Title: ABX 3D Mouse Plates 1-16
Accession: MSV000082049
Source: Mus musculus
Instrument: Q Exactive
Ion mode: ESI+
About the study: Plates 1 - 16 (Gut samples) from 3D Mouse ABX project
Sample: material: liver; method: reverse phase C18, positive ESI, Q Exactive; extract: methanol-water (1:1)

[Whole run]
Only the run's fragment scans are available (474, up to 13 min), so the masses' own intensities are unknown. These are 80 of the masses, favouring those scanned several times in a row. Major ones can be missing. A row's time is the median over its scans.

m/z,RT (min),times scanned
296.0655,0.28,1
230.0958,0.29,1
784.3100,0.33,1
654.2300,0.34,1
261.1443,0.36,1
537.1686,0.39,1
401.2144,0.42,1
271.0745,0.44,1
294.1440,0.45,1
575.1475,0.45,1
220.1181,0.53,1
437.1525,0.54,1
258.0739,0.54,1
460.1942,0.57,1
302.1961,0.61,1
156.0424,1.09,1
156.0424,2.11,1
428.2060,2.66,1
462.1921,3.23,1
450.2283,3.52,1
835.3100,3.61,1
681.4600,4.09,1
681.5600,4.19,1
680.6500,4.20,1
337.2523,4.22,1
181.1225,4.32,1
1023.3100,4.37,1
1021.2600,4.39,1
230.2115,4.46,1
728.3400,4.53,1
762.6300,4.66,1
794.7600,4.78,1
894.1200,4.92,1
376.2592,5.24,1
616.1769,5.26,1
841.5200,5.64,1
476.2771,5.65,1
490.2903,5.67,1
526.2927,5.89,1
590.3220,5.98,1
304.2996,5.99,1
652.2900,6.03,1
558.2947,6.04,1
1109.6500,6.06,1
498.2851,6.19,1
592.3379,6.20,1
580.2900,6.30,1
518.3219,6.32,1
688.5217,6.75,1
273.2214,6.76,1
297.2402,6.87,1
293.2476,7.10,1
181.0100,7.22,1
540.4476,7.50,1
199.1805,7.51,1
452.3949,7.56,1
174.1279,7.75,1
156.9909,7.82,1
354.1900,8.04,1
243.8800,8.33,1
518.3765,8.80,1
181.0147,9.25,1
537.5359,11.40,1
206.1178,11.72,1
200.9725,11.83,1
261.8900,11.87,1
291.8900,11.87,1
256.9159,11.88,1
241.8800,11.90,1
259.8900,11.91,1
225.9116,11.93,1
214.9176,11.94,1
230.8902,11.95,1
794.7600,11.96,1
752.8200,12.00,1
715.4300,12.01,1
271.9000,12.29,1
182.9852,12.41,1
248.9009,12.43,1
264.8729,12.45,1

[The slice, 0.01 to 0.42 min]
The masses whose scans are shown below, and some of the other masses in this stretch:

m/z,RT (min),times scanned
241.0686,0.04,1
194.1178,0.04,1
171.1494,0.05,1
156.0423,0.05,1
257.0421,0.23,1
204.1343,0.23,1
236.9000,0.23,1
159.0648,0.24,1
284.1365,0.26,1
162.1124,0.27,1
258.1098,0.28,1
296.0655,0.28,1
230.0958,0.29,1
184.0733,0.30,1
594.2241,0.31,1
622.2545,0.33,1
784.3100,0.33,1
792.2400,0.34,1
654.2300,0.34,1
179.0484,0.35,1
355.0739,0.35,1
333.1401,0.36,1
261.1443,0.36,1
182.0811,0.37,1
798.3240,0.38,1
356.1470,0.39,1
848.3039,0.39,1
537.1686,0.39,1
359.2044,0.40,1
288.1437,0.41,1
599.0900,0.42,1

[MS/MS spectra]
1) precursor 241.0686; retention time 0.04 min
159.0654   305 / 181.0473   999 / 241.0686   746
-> [M+Na]+ of C9H14O6; probably triacetin, CC(=O)OCC(COC(C)=O)OC(C)=O or a near isomer.
Fragment ions: 241.0686: C9H14NaO6+ precursor; 181.0473: C7H10NaO4+; 159.0654: C7H11O4+
Candidates for C9H14O6 [M+Na]+, with the chance of each: triacetin, CC(=O)OCC(COC(C)=O)OC(C)=O, p=44%; dimethyl 3-acetyloxypentanedioate, COC(=O)CC(CC(=O)OC)OC(C)=O, p=6%; not listed, p=50%

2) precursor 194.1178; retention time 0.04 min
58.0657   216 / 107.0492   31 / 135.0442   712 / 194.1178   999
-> Tentatively (4-carboxyphenyl)methyl-trimethylazanium, C[N+](C)(C)Cc1ccc(C(=O)O)cc1 (C11H16NO2, [M]+).
Fragment ions: 194.1178: C11H16NO2+ precursor; 135.0442: C8H7O2+; 107.0492: C7H7O+; 58.0657: C3H8N+
Candidates for C11H16NO2 [M]+, with the chance of each: (4-carboxyphenyl)methyl-trimethylazanium, C[N+](C)(C)Cc1ccc(C(=O)O)cc1, p=58%; (3-carboxyphenyl)methyl-trimethylazanium, C[N+](C)(C)Cc1cccc(C(=O)O)c1, p=6%; not listed, p=36%

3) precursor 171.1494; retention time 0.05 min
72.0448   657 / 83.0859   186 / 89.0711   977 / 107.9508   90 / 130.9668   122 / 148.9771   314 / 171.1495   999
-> C9H19N2O+; most likely C9H18N2O as [M+H]+. No structure assigned.
Fragment ions: 171.1495: C9H19N2O+ precursor; 89.0711: C3H9N2O+; 83.0859: C6H11+; 72.0448: C3H6NO+
Candidates for C9H18N2O [M+H]+, with the chance of each: 3-Cyclohexyl-1,1-dimethylurea, CN(C)C(=O)NC1CCCCC1, p=25%; not listed, p=75%

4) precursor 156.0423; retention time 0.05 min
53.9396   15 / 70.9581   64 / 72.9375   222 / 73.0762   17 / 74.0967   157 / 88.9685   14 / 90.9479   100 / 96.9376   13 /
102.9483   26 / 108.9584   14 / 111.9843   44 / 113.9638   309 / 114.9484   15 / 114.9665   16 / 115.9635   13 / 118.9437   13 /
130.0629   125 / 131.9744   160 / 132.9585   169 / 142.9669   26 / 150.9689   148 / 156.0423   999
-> Reads as inorganic or metal-containing ion. A better scan would help confirm this.

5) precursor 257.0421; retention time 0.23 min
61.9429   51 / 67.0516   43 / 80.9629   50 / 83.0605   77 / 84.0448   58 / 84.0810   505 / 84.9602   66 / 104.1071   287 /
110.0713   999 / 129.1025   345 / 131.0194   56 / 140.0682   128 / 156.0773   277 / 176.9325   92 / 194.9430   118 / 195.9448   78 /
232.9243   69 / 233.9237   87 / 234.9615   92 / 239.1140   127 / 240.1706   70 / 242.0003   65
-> Fragments with one fitting formula: 110.0713 C5H8N3+, 84.0448 C4H6NO+, 83.0605 C4H7N2+. No confident formula. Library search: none.

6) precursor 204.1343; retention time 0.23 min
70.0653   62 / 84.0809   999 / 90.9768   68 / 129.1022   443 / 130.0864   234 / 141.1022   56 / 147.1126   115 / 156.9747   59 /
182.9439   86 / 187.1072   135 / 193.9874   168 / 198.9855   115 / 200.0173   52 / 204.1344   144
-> [M+H]+ of C8H17N3O3; probably GK dipeptide, NCCCCC(NC(=O)CN)C(=O)O or a near isomer. Class: Carboxylic acids and derivatives.
Fragment ions: 204.1344: C8H18N3O3+ precursor; 187.1072: C8H15N2O3+; 147.1126: C6H15N2O2+; 141.1022: C7H13N2O+; 130.0864: C6H12NO2+; 129.1022: C6H13N2O+; 84.0809: C5H10N+; 70.0653: C4H8N+

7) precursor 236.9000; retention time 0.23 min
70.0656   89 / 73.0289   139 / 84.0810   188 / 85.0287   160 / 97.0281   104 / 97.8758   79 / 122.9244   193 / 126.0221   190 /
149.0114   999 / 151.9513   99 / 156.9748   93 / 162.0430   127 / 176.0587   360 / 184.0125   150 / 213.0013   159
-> No confident formula. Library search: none.

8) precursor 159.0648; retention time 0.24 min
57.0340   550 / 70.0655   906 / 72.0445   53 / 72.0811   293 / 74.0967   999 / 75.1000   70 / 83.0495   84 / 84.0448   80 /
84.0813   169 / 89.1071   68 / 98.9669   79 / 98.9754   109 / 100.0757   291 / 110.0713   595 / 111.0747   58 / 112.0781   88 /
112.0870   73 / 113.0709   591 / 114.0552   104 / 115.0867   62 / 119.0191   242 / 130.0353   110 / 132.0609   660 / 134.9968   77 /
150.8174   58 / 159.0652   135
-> Fragments with one fitting formula: 114.0552 C5H8NO2+, 113.0709 C5H9N2O+, 110.0713 C5H8N3+, 84.0448 C4H6NO+, 83.0495 C5H7O+, 57.0340 C3H5O+. No confident formula. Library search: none.

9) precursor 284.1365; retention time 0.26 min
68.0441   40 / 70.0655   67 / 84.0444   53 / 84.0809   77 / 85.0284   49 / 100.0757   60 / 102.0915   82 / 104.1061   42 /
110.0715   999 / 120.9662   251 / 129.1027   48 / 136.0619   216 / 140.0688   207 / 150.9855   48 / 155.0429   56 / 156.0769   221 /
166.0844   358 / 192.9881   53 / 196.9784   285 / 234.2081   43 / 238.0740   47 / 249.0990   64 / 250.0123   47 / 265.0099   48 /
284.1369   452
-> Fragments with one fitting formula: 156.0769 C6H10N3O2+, 136.0619 C5H6N5+, 110.0715 C5H8N3+, 102.0915 C5H12NO+, 100.0757 C5H10NO+, 84.0809 C5H10N+, 84.0444 C4H6NO+, 70.0655 C4H8N+. No confident formula. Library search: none.

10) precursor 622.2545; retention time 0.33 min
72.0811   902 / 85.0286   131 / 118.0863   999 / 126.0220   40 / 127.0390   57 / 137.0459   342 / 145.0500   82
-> Fragments with one fitting formula: 137.0459 C5H5N4O+, 127.0390 C6H7O3+, 118.0863 C5H12NO2+, 85.0286 C4H5O2+, 72.0811 C4H10N+. No confident formula. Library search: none.

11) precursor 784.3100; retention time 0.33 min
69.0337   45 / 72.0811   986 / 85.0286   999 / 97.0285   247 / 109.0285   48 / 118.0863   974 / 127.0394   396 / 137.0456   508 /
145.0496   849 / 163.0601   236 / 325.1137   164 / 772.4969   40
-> Fragments with one fitting formula: 127.0394 C6H7O3+, 118.0863 C5H12NO2+, 97.0285 C5H5O2+, 85.0286 C4H5O2+, 72.0811 C4H10N+. No confident formula. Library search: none.

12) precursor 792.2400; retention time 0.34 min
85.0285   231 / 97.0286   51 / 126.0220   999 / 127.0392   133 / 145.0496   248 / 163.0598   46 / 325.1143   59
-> Fragments with one fitting formula: 127.0392 C6H7O3+, 97.0286 C5H5O2+, 85.0285 C4H5O2+. No confident formula. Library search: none.

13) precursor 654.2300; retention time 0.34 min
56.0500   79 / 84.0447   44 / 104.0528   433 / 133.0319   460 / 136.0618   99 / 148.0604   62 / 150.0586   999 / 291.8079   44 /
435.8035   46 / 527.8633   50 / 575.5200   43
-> Fragments with one fitting formula: 136.0618 C5H6N5+, 56.0500 C3H6N+. No confident formula. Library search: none.

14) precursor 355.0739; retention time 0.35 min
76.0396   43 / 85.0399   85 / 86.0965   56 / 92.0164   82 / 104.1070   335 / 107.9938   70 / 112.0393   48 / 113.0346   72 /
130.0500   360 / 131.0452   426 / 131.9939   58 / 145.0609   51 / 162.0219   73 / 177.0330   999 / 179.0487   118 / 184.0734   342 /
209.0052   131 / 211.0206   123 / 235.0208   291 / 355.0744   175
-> Fragments with one fitting formula: 145.0609 C5H9N2O3+, 130.0500 C5H8NO3+, 113.0346 C4H5N2O2+, 104.1070 C5H14NO+, 86.0965 C5H12N+, 85.0399 C3H5N2O+. Candidate ion formulas, none certain: C10H19N4O6S2+ 0.18. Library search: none.

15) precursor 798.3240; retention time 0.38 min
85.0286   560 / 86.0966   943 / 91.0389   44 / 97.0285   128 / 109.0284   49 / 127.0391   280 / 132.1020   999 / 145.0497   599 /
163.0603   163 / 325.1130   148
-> Tentative composition C30H56NO23+.
Fragment ions: 325.1130: C12H21O10+; 163.0603: C6H11O5+; 145.0497: C6H9O4+; 132.1020: C6H14NO2+; 127.0391: C6H7O3+; 109.0284: C6H5O2+; 97.0285: C5H5O2+; 91.0389: C3H7O3+; 86.0966: C5H12N+; 85.0286: C4H5O2+

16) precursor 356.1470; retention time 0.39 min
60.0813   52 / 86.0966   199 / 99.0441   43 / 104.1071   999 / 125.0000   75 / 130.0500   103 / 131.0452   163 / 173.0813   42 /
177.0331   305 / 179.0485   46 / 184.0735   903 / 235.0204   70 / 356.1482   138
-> Tentatively the lipid LPC 5:1;O (C13H26NO8P, [M+H]+).
Fragment ions: 356.1482: C13H27NO8P+ precursor; 184.0735: C5H15NO4P+; 179.0485: C13H7O+; 173.0813: C8H13O4+; 130.0500: C5H8NO3+; 125.0000: C2H6O4P+; 104.1071: C5H14NO+; 99.0441: C5H7O2+; 86.0966: C5H12N+; 60.0813: C3H10N+

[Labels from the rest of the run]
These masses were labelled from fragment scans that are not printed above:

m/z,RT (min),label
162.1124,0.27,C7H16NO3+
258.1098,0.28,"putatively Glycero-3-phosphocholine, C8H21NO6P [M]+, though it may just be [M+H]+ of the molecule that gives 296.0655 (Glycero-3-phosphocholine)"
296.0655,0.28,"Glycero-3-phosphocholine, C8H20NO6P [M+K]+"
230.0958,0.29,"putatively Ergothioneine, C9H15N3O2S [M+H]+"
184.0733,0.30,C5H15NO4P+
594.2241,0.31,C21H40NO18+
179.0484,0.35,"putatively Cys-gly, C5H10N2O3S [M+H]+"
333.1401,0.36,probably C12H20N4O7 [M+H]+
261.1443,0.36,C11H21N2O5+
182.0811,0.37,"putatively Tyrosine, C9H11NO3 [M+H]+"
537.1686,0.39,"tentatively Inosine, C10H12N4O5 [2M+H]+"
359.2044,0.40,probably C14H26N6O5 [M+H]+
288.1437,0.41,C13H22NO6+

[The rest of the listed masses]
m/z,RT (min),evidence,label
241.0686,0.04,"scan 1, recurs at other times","likely triacetin or an isomer, C9H14O6 [M+Na]+ (perhaps background, or a peak's tail)"
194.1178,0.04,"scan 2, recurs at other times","tentatively (4-carboxyphenyl)methyl-trimethylazanium, C11H16NO2 [M]+, usually a lab contaminant (perhaps background, or a peak's tail)"
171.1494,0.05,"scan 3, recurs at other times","probably C9H18N2O [M+H]+ (perhaps background, or a peak's tail)"
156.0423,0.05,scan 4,probably an inorganic or metal-containing ion
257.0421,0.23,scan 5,unassigned
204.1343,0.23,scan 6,"likely GK dipeptide or an isomer, C8H17N3O3 [M+H]+"
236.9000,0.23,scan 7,unassigned
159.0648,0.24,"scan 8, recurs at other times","unassigned (perhaps background, or a peak's tail)"
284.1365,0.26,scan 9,unassigned
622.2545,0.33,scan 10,unassigned
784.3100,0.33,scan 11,unassigned
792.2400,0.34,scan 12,unassigned
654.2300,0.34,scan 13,unassigned
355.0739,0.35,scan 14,unassigned
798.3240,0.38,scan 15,tentatively C30H56NO23+
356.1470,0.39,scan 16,"tentatively LPC 5:1;O, C13H26NO8P [M+H]+"
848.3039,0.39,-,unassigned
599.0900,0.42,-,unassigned